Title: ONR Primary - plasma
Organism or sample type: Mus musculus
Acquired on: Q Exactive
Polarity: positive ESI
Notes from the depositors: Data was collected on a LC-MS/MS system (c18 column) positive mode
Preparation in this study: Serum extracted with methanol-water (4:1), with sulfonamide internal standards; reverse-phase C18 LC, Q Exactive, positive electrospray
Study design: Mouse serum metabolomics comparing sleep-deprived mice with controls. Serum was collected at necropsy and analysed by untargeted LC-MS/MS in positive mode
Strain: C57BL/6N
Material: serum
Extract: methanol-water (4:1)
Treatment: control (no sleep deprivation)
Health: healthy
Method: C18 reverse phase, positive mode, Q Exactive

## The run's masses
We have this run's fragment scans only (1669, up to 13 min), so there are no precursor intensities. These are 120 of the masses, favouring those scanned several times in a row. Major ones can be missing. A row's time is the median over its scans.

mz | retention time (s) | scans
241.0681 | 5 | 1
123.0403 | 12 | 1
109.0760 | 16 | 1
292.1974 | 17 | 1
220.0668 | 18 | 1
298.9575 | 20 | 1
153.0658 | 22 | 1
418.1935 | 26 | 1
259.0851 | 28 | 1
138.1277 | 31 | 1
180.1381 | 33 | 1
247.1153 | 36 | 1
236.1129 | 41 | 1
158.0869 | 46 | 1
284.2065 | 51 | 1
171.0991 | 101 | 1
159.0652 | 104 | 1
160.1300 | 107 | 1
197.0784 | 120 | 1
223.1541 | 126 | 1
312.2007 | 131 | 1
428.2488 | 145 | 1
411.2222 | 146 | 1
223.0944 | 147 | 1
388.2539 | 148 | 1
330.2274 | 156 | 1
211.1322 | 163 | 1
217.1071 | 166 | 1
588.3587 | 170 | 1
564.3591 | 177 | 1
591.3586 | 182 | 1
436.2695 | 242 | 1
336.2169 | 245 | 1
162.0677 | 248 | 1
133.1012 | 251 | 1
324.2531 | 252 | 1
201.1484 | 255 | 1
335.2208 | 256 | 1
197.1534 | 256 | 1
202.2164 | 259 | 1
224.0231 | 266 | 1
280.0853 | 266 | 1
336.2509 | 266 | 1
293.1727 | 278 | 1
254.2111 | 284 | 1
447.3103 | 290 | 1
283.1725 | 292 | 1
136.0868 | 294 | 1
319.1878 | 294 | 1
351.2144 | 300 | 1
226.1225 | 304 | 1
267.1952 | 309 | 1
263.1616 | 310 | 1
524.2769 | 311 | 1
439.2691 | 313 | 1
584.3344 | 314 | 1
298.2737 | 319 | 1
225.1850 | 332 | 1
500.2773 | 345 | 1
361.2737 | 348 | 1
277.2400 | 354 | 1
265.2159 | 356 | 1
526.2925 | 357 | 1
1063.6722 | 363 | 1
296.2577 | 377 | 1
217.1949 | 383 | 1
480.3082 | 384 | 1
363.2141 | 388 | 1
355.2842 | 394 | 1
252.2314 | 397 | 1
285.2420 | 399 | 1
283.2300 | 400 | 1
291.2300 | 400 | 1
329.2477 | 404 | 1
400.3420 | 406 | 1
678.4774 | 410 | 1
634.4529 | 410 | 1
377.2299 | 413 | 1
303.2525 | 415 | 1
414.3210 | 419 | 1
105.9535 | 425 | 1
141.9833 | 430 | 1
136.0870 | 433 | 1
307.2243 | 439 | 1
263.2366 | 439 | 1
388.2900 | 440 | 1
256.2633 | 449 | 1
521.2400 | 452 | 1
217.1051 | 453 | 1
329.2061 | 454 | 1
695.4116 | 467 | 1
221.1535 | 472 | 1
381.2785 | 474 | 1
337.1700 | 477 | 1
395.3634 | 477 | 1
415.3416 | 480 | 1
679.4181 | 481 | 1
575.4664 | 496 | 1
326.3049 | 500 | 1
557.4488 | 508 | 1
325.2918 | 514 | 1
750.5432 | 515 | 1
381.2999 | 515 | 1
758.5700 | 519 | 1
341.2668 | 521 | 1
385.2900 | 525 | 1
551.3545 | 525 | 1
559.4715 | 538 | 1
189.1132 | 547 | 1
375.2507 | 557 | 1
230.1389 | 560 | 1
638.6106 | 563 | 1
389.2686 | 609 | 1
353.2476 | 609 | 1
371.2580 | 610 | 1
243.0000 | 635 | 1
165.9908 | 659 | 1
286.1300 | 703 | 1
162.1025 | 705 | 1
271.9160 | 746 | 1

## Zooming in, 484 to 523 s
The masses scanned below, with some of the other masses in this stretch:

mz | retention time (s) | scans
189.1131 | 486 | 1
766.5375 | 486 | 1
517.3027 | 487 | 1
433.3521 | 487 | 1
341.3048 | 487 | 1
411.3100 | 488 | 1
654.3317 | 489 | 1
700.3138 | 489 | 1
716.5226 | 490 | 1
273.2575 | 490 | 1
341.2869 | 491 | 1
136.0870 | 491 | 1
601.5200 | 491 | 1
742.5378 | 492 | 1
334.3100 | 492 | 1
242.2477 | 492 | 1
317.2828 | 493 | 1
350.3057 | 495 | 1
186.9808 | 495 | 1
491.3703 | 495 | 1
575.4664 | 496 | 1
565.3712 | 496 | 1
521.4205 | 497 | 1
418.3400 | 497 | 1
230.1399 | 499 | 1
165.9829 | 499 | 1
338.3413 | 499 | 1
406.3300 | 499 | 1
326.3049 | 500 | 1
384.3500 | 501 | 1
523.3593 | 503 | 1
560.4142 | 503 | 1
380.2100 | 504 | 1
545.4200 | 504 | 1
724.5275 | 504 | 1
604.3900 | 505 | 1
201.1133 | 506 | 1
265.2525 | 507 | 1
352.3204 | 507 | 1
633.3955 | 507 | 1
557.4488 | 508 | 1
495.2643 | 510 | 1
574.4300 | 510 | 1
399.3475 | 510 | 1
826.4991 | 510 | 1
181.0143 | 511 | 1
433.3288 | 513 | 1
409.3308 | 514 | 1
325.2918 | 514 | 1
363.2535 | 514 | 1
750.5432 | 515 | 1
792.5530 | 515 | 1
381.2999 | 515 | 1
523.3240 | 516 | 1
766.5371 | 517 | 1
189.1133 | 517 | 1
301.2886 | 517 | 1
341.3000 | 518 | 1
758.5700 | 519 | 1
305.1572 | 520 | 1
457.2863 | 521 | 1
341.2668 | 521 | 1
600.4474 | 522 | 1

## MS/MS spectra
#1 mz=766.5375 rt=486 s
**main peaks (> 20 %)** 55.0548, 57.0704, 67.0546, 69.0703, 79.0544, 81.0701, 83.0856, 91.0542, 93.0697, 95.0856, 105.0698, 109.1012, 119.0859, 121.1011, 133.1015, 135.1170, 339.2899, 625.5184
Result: Fragments are those of a phosphatidylethanolamine. Mass fits PE 38:5, C43H76NO8P, as [M+H]+.
Assigned peaks: m/z 55.0548 C4H7+; m/z 57.0704 C4H9+; m/z 67.0546 C5H7+; m/z 69.0703 C5H9+; m/z 79.0544 C6H7+; m/z 81.0701 C6H9+; m/z 83.0856 C6H11+; m/z 91.0542 C7H7+; m/z 93.0697 C7H9+; m/z 95.0856 C7H11+; m/z 105.0698 C8H9+; m/z 109.1012 C8H13+; m/z 119.0859 C9H11+; m/z 121.1011 C9H13+; m/z 133.1015 C10H13+; m/z 135.1170 C10H15+; m/z 339.2899 C21H39O3+; m/z 625.5184 C41H69O4+

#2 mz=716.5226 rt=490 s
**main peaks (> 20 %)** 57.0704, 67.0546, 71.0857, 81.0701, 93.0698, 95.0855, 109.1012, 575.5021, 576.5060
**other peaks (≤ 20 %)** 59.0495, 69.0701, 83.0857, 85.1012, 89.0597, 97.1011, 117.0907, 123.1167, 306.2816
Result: Fragments are those of a phosphatidylethanolamine. Mass fits PE 34:2, C39H74NO8P, as [M+H]+.
Assigned peaks: m/z 57.0704 C4H9+; m/z 59.0495 C3H7O+; m/z 67.0546 C5H7+; m/z 69.0701 C5H9+; m/z 71.0857 C5H11+; m/z 81.0701 C6H9+; m/z 83.0857 C6H11+; m/z 85.1012 C6H13+; m/z 93.0698 C7H9+; m/z 95.0855 C7H11+; m/z 97.1011 C7H13+; m/z 109.1012 C8H13+; m/z 117.0907 C6H13O2+; m/z 123.1167 C9H15+; m/z 575.5021 C37H67O4+

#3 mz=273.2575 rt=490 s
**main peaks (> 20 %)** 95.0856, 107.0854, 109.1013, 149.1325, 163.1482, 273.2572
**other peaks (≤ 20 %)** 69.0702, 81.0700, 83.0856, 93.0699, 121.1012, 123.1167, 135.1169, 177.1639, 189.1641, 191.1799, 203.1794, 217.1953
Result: Ion formula C20H33+; adduct and structure open. Confidence 1.00.
Assigned peaks: m/z 69.0702 C5H9+; m/z 81.0700 C6H9+; m/z 83.0856 C6H11+; m/z 93.0699 C7H9+; m/z 95.0856 C7H11+; m/z 107.0854 C8H11+; m/z 109.1013 C8H13+; m/z 121.1012 C9H13+; m/z 123.1167 C9H15+; m/z 135.1169 C10H15+; m/z 149.1325 C11H17+; m/z 163.1482 C12H19+; m/z 177.1639 C13H21+; m/z 189.1641 C14H21+; m/z 191.1799 C14H23+; m/z 203.1794 C15H23+; m/z 217.1953 C16H25+; m/z 273.2572 precursor

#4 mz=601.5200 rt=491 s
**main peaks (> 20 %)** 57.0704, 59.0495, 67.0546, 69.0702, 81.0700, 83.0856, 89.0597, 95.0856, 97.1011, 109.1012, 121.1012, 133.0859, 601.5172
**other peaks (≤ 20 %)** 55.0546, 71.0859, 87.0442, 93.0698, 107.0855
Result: Tentative composition C39H69O4+.
Assigned peaks: m/z 55.0546 C4H7+; m/z 57.0704 C4H9+; m/z 59.0495 C3H7O+; m/z 67.0546 C5H7+; m/z 69.0702 C5H9+; m/z 71.0859 C5H11+; m/z 81.0700 C6H9+; m/z 83.0856 C6H11+; m/z 87.0442 C4H7O2+; m/z 93.0698 C7H9+; m/z 95.0856 C7H11+; m/z 97.1011 C7H13+; m/z 107.0855 C8H11+; m/z 109.1012 C8H13+; m/z 121.1012 C9H13+; m/z 601.5172 precursor

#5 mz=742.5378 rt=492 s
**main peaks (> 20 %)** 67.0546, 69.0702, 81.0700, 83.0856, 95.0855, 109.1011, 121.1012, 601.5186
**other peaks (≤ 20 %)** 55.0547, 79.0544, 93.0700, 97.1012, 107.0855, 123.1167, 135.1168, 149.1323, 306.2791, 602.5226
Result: phosphatidylethanolamine; PE 36:3; C41H76NO8P; [M+H]+.
Assigned peaks: m/z 55.0547 C4H7+; m/z 67.0546 C5H7+; m/z 69.0702 C5H9+; m/z 79.0544 C6H7+; m/z 81.0700 C6H9+; m/z 83.0856 C6H11+; m/z 93.0700 C7H9+; m/z 95.0855 C7H11+; m/z 97.1012 C7H13+; m/z 107.0855 C8H11+; m/z 109.1011 C8H13+; m/z 121.1012 C9H13+; m/z 123.1167 C9H15+; m/z 135.1168 C10H15+; m/z 149.1323 C11H17+; m/z 306.2791 C20H36NO+; m/z 601.5186 C39H69O4+

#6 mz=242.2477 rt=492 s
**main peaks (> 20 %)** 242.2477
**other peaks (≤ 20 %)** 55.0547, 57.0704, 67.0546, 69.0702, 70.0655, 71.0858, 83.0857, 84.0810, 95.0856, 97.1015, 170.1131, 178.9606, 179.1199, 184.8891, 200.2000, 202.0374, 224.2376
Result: Ion formula C15H32NO+; adduct and structure open. Confidence 1.00.
Assigned peaks: m/z 55.0547 C4H7+; m/z 57.0704 C4H9+; m/z 67.0546 C5H7+; m/z 69.0702 C5H9+; m/z 70.0655 C4H8N+; m/z 71.0858 C5H11+; m/z 83.0857 C6H11+; m/z 84.0810 C5H10N+; m/z 95.0856 C7H11+; m/z 97.1015 C7H13+; m/z 200.2000 C12H26NO+; m/z 224.2376 C15H30N+; m/z 242.2477 precursor

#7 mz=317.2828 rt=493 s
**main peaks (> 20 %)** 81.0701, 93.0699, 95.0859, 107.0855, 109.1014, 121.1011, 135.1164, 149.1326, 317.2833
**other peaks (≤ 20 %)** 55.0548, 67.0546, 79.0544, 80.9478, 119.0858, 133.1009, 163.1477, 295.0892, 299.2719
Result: Ion formula C22H37O+; adduct and structure open. Confidence 1.00.
Assigned peaks: m/z 55.0548 C4H7+; m/z 67.0546 C5H7+; m/z 79.0544 C6H7+; m/z 81.0701 C6H9+; m/z 93.0699 C7H9+; m/z 95.0859 C7H11+; m/z 107.0855 C8H11+; m/z 109.1014 C8H13+; m/z 119.0858 C9H11+; m/z 121.1011 C9H13+; m/z 133.1009 C10H13+; m/z 135.1164 C10H15+; m/z 149.1326 C11H17+; m/z 163.1477 C12H19+; m/z 317.2833 precursor

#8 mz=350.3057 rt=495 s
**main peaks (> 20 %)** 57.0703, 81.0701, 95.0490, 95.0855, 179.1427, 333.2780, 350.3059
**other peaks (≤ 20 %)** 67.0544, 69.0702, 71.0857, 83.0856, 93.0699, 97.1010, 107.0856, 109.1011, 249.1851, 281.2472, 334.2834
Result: Ion formula C22H40NO2+; adduct and structure open. Confidence 1.00.
Assigned peaks: m/z 57.0703 C4H9+; m/z 67.0544 C5H7+; m/z 69.0702 C5H9+; m/z 71.0857 C5H11+; m/z 81.0701 C6H9+; m/z 83.0856 C6H11+; m/z 93.0699 C7H9+; m/z 95.0490 C6H7O+; m/z 95.0855 C7H11+; m/z 97.1010 C7H13+; m/z 107.0856 C8H11+; m/z 109.1011 C8H13+; m/z 179.1427 C12H19O+; m/z 249.1851 C16H25O2+; m/z 281.2472 C18H33O2+; m/z 333.2780 C22H37O2+; m/z 350.3059 precursor

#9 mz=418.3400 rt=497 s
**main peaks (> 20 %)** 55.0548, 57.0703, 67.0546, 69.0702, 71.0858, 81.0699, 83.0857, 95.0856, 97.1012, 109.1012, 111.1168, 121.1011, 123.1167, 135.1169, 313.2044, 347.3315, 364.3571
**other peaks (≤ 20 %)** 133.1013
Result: Fragments with one fitting formula: 135.1169 C10H15+, 133.1013 C10H13+, 123.1167 C9H15+, 121.1011 C9H13+, 111.1168 C8H15+, 109.1012 C8H13+, 97.1012 C7H13+, 95.0856 C7H11+, 83.0857 C6H11+, 81.0699 C6H9+, 71.0858 C5H11+, 69.0702 C5H9+, 67.0546 C5H7+, 57.0703 C4H9+, 55.0548 C4H7+.

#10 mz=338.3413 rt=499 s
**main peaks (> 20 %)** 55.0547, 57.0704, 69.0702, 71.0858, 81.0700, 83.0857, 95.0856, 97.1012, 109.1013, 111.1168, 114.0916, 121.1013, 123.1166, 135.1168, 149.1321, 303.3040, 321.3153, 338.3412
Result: Ion formula C22H44NO+; adduct and structure open. Confidence 1.00. Class: Fatty Acyls.
Assigned peaks: m/z 55.0547 C4H7+; m/z 57.0704 C4H9+; m/z 69.0702 C5H9+; m/z 71.0858 C5H11+; m/z 81.0700 C6H9+; m/z 83.0857 C6H11+; m/z 95.0856 C7H11+; m/z 97.1012 C7H13+; m/z 109.1013 C8H13+; m/z 111.1168 C8H15+; m/z 114.0916 C6H12NO+; m/z 121.1013 C9H13+; m/z 123.1166 C9H15+; m/z 135.1168 C10H15+; m/z 149.1321 C11H17+; m/z 303.3040 C22H39+; m/z 321.3153 C22H41O+; m/z 338.3412 precursor

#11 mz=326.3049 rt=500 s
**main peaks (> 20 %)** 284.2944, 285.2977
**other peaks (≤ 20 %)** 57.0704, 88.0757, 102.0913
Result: Ion formula C20H40NO2+; adduct and structure open. Confidence 0.99.
Assigned peaks: m/z 88.0757 C4H10NO+; m/z 102.0913 C5H12NO+; m/z 284.2944 C18H38NO+

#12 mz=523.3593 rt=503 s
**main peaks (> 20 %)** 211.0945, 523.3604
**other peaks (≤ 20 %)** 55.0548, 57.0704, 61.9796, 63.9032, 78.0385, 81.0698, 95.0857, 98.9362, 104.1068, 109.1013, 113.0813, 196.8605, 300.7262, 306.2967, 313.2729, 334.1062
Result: Tentative composition C28H52NaO7+.
Assigned peaks: m/z 55.0548 C4H7+; m/z 57.0704 C4H9+; m/z 81.0698 C6H9+; m/z 95.0857 C7H11+; m/z 109.1013 C8H13+; m/z 211.0945 C9H16NaO4+; m/z 313.2729 C19H37O3+; m/z 523.3604 precursor

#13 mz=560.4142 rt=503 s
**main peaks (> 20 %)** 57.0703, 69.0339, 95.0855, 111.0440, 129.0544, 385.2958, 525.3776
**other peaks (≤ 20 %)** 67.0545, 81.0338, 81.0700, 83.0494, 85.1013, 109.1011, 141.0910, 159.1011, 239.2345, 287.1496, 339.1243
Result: C30H58NO8+; most likely C30H54O8 as [M+NH4]+. No structure assigned. Confidence 0.99.
Assigned peaks: m/z 57.0703 C4H9+; m/z 67.0545 C5H7+; m/z 69.0339 C4H5O+; m/z 81.0338 C5H5O+; m/z 81.0700 C6H9+; m/z 83.0494 C5H7O+; m/z 85.1013 C6H13+; m/z 95.0855 C7H11+; m/z 109.1011 C8H13+; m/z 111.0440 C6H7O2+; m/z 129.0544 C6H9O3+; m/z 141.0910 C8H13O2+; m/z 159.1011 C8H15O3+; m/z 287.1496 C14H23O6+; m/z 385.2958 C22H41O5+; m/z 525.3776 C30H53O7+

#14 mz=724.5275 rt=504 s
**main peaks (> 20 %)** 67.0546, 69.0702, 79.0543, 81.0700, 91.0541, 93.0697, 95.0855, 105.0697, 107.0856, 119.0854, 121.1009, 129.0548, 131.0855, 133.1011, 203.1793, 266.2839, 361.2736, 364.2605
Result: Ion formula C41H75NO7P+; adduct and structure open. Confidence 1.00. Class: Glycerophospholipids.
Assigned peaks: m/z 67.0546 C5H7+; m/z 69.0702 C5H9+; m/z 79.0543 C6H7+; m/z 81.0700 C6H9+; m/z 91.0541 C7H7+; m/z 93.0697 C7H9+; m/z 95.0855 C7H11+; m/z 105.0697 C8H9+; m/z 107.0856 C8H11+; m/z 119.0854 C9H11+; m/z 121.1009 C9H13+; m/z 129.0548 C6H9O3+; m/z 131.0855 C10H11+; m/z 133.1011 C10H13+; m/z 203.1793 C15H23+; m/z 266.2839 C18H36N+; m/z 361.2736 C23H37O3+; m/z 364.2605 C18H39NO4P+

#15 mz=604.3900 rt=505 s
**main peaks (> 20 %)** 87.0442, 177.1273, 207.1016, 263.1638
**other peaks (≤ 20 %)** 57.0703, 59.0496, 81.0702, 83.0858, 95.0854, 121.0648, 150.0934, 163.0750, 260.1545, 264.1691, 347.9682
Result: Formula only (level 4): C27H54O13, [M+NH4]+.
Assigned peaks: m/z 57.0703 C4H9+; m/z 59.0496 C3H7O+; m/z 81.0702 C6H9+; m/z 87.0442 C4H7O2+; m/z 121.0648 C8H9O+; m/z 163.0750 C10H11O2+; m/z 177.1273 C12H17O+; m/z 207.1016 C12H15O3+; m/z 263.1638 C16H23O3+

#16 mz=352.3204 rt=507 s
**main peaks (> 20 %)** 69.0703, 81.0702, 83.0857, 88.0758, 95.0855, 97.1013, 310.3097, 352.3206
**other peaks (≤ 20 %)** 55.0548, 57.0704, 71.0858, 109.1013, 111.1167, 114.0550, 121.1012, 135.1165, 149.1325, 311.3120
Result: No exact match. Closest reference: FA 18:1 amide of homoserine lactone ([M+H]+ 366.3003), shifted by -13.9793 (+H2 -O). Formula C22H41NO2, [M+H]+. The formula is firmer than the structure.
Assigned peaks: m/z 55.0548 C4H7+; m/z 57.0704 C4H9+; m/z 69.0703 C5H9+; m/z 71.0858 C5H11+; m/z 81.0702 C6H9+; m/z 83.0857 C6H11+; m/z 88.0758 C4H10NO+; m/z 95.0855 C7H11+; m/z 97.1013 C7H13+; m/z 109.1013 C8H13+; m/z 111.1167 C8H15+; m/z 121.1012 C9H13+; m/z 135.1165 C10H15+; m/z 149.1325 C11H17+; m/z 352.3206 precursor

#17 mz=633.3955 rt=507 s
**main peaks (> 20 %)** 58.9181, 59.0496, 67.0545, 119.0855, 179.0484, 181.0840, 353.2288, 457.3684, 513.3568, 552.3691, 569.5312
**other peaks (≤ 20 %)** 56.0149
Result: Fragments with one fitting formula: 119.0855 C9H11+, 67.0545 C5H7+, 59.0496 C3H7O+.

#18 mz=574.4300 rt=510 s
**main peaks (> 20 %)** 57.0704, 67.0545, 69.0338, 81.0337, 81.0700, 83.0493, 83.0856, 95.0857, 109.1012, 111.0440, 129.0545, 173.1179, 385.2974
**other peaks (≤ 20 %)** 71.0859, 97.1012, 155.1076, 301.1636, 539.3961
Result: C31H60NO8+; most likely C31H56O8 as [M+NH4]+. No structure assigned. Confidence 0.98.
Assigned peaks: m/z 57.0704 C4H9+; m/z 67.0545 C5H7+; m/z 69.0338 C4H5O+; m/z 71.0859 C5H11+; m/z 81.0337 C5H5O+; m/z 81.0700 C6H9+; m/z 83.0493 C5H7O+; m/z 83.0856 C6H11+; m/z 95.0857 C7H11+; m/z 97.1012 C7H13+; m/z 109.1012 C8H13+; m/z 111.0440 C6H7O2+; m/z 129.0545 C6H9O3+; m/z 155.1076 C9H15O2+; m/z 173.1179 C9H17O3+; m/z 301.1636 C15H25O6+; m/z 539.3961 C31H55O7+

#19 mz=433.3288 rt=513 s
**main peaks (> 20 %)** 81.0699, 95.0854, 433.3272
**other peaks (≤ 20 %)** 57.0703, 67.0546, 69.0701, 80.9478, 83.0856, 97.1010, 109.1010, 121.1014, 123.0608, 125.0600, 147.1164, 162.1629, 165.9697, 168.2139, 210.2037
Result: Ion formula C25H46NaO4+; adduct and structure open. Another ion of the same compound would help confirm this. Confidence 0.96.
Assigned peaks: m/z 57.0703 C4H9+; m/z 67.0546 C5H7+; m/z 69.0701 C5H9+; m/z 81.0699 C6H9+; m/z 83.0856 C6H11+; m/z 95.0854 C7H11+; m/z 97.1010 C7H13+; m/z 109.1010 C8H13+; m/z 121.1014 C9H13+; m/z 125.0600 C7H9O2+; m/z 147.1164 C11H15+; m/z 433.3272 precursor

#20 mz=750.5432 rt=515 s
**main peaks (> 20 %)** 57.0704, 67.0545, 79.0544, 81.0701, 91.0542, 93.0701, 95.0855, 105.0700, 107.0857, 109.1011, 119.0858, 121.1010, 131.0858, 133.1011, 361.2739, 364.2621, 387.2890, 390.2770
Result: Tentative: PE O-38:6 (C43H76NO7P, [M+H]+). Belongs to ether phosphatidylethanolamine.
Assigned peaks: m/z 67.0545 C5H7+; m/z 79.0544 C6H7+; m/z 81.0701 C6H9+; m/z 91.0542 C7H7+; m/z 93.0701 C7H9+; m/z 95.0855 C7H11+; m/z 105.0700 C8H9+; m/z 107.0857 C8H11+; m/z 109.1011 C8H13+; m/z 119.0858 C9H11+; m/z 121.1010 C9H13+; m/z 131.0858 C10H11+; m/z 133.1011 C10H13+; m/z 361.2739 C23H37O3+; m/z 364.2621 C18H39NO4P+; m/z 387.2890 C25H39O3+; m/z 390.2770 C20H41NO4P+

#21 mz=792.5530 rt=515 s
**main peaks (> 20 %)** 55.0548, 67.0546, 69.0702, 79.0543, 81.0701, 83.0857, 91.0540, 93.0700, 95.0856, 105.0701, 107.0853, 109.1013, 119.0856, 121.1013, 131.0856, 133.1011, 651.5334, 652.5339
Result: Level 3: PE 40:6 | C45H78NO8P | [M+H]+.
Assigned peaks: m/z 55.0548 C4H7+; m/z 67.0546 C5H7+; m/z 69.0702 C5H9+; m/z 79.0543 C6H7+; m/z 81.0701 C6H9+; m/z 83.0857 C6H11+; m/z 91.0540 C7H7+; m/z 93.0700 C7H9+; m/z 95.0856 C7H11+; m/z 105.0701 C8H9+; m/z 107.0853 C8H11+; m/z 109.1013 C8H13+; m/z 119.0856 C9H11+; m/z 121.1013 C9H13+; m/z 131.0856 C10H11+; m/z 133.1011 C10H13+

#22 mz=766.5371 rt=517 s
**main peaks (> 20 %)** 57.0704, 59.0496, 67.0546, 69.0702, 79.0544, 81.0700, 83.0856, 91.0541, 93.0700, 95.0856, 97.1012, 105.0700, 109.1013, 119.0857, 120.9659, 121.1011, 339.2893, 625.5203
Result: [M+H]+ of PE 38:5, C43H76NO8P (rule-based lipid annotation).
Assigned peaks: m/z 57.0704 C4H9+; m/z 59.0496 C3H7O+; m/z 67.0546 C5H7+; m/z 69.0702 C5H9+; m/z 79.0544 C6H7+; m/z 81.0700 C6H9+; m/z 83.0856 C6H11+; m/z 91.0541 C7H7+; m/z 93.0700 C7H9+; m/z 95.0856 C7H11+; m/z 97.1012 C7H13+; m/z 105.0700 C8H9+; m/z 109.1013 C8H13+; m/z 119.0857 C9H11+; m/z 121.1011 C9H13+; m/z 339.2893 C21H39O3+; m/z 625.5203 C41H69O4+

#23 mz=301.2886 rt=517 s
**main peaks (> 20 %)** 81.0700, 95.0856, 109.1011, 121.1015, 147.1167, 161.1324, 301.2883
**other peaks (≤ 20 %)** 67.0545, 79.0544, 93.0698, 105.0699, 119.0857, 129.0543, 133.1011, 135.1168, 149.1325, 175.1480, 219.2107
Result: Ion formula C22H37+; adduct and structure open. Confidence 0.97.
Assigned peaks: m/z 67.0545 C5H7+; m/z 79.0544 C6H7+; m/z 81.0700 C6H9+; m/z 93.0698 C7H9+; m/z 95.0856 C7H11+; m/z 105.0699 C8H9+; m/z 109.1011 C8H13+; m/z 119.0857 C9H11+; m/z 121.1015 C9H13+; m/z 133.1011 C10H13+; m/z 135.1168 C10H15+; m/z 147.1167 C11H15+; m/z 149.1325 C11H17+; m/z 161.1324 C12H17+; m/z 175.1480 C13H19+; m/z 219.2107 C16H27+; m/z 301.2883 precursor

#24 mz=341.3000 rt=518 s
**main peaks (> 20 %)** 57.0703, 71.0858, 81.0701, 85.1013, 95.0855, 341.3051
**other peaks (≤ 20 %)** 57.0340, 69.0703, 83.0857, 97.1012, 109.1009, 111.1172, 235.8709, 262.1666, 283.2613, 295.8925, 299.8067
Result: Fragments with one fitting formula: 111.1172 C8H15+, 109.1009 C8H13+, 97.1012 C7H13+, 95.0855 C7H11+, 85.1013 C6H13+, 83.0857 C6H11+, 81.0701 C6H9+, 71.0858 C5H11+, 69.0703 C5H9+, 57.0703 C4H9+, 57.0340 C3H5O+.

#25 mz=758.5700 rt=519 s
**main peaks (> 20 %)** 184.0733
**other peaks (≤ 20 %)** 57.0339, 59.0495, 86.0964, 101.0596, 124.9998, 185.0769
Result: PC 34:2, C42H80NO8P, [M+H]+; phosphatidylcholine by its class-specific fragments.
Assigned peaks: m/z 59.0495 C3H7O+; m/z 86.0964 C5H12N+; m/z 184.0733 C5H15NO4P+

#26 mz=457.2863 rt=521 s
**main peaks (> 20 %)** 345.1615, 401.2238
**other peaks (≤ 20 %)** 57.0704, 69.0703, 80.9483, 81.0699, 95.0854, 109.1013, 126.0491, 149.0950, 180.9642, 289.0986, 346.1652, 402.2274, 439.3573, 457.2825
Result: Tentative composition C28H42O3P+. Confidence 0.71.
Assigned peaks: m/z 57.0704 C4H9+; m/z 69.0703 C5H9+; m/z 95.0854 C7H11+; m/z 289.0986 C16H18O3P+; m/z 345.1615 C20H26O3P+; m/z 401.2238 C24H34O3P+; m/z 457.2825 precursor
Ranked candidates for C28H41O3P [M+H]+: CC(C)(C)c1cc(C(C)(C)C)c2op(O)oc3c(C(C)(C)C)cc(C(C)(C)C)cc3c2c1 (27%); other (73%)

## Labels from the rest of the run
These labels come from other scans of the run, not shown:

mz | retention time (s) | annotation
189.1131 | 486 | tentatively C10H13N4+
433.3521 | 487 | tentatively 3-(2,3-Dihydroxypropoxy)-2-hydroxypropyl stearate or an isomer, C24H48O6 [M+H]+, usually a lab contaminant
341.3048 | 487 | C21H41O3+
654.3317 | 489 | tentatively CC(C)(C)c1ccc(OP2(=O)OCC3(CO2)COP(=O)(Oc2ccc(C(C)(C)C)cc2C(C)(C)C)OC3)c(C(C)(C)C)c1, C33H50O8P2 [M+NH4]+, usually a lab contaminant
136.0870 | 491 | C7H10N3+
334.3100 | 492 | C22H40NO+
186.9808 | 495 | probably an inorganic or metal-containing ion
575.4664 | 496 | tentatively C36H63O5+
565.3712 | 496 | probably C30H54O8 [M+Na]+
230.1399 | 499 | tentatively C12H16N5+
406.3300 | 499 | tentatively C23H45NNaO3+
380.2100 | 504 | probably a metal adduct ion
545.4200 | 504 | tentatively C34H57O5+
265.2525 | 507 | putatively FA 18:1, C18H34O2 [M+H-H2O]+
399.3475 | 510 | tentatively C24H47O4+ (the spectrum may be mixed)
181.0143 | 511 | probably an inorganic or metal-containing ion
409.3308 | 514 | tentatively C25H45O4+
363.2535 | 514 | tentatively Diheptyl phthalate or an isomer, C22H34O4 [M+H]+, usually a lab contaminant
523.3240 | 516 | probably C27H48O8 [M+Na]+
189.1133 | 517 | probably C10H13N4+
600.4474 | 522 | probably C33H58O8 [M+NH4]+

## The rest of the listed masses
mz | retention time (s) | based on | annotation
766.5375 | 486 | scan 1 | PE 38:5, C43H76NO8P [M+H]+
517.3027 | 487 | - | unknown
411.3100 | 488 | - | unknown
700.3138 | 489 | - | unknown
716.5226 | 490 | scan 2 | PE 34:2, C39H74NO8P [M+H]+
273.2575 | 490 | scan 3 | C20H33+
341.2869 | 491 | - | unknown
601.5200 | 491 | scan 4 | tentatively C39H69O4+
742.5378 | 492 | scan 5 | PE 36:3, C41H76NO8P [M+H]+
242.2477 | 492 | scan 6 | C15H32NO+
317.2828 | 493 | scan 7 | C22H37O+
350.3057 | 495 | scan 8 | C22H40NO2+
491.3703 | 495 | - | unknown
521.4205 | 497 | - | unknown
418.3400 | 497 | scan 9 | unknown
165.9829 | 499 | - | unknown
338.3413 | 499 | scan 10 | C22H44NO+
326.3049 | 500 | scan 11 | C20H40NO2+
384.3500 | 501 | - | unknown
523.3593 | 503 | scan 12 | tentatively C28H52NaO7+
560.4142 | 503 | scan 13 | probably C30H54O8 [M+NH4]+
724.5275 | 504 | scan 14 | C41H75NO7P+
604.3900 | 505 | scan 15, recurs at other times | probably C27H54O13 [M+NH4]+ (perhaps background, or a peak's tail)
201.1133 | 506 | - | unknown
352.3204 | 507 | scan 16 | probably C22H41NO2 [M+H]+
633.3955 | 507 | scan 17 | unknown
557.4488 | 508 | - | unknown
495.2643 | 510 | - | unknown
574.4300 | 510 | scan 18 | probably C31H56O8 [M+NH4]+
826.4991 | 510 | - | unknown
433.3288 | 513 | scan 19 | probably C25H46NaO4+
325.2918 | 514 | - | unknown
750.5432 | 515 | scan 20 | tentatively PE O-38:6 or an isomer, C43H76NO7P [M+H]+
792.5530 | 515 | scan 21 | PE 40:6, C45H78NO8P [M+H]+
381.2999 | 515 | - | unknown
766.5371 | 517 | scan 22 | PE 38:5, C43H76NO8P [M+H]+
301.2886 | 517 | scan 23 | C22H37+
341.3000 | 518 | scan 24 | unknown
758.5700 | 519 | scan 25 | PC 34:2, C42H80NO8P [M+H]+
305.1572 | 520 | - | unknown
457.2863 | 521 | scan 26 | tentatively C28H42O3P+
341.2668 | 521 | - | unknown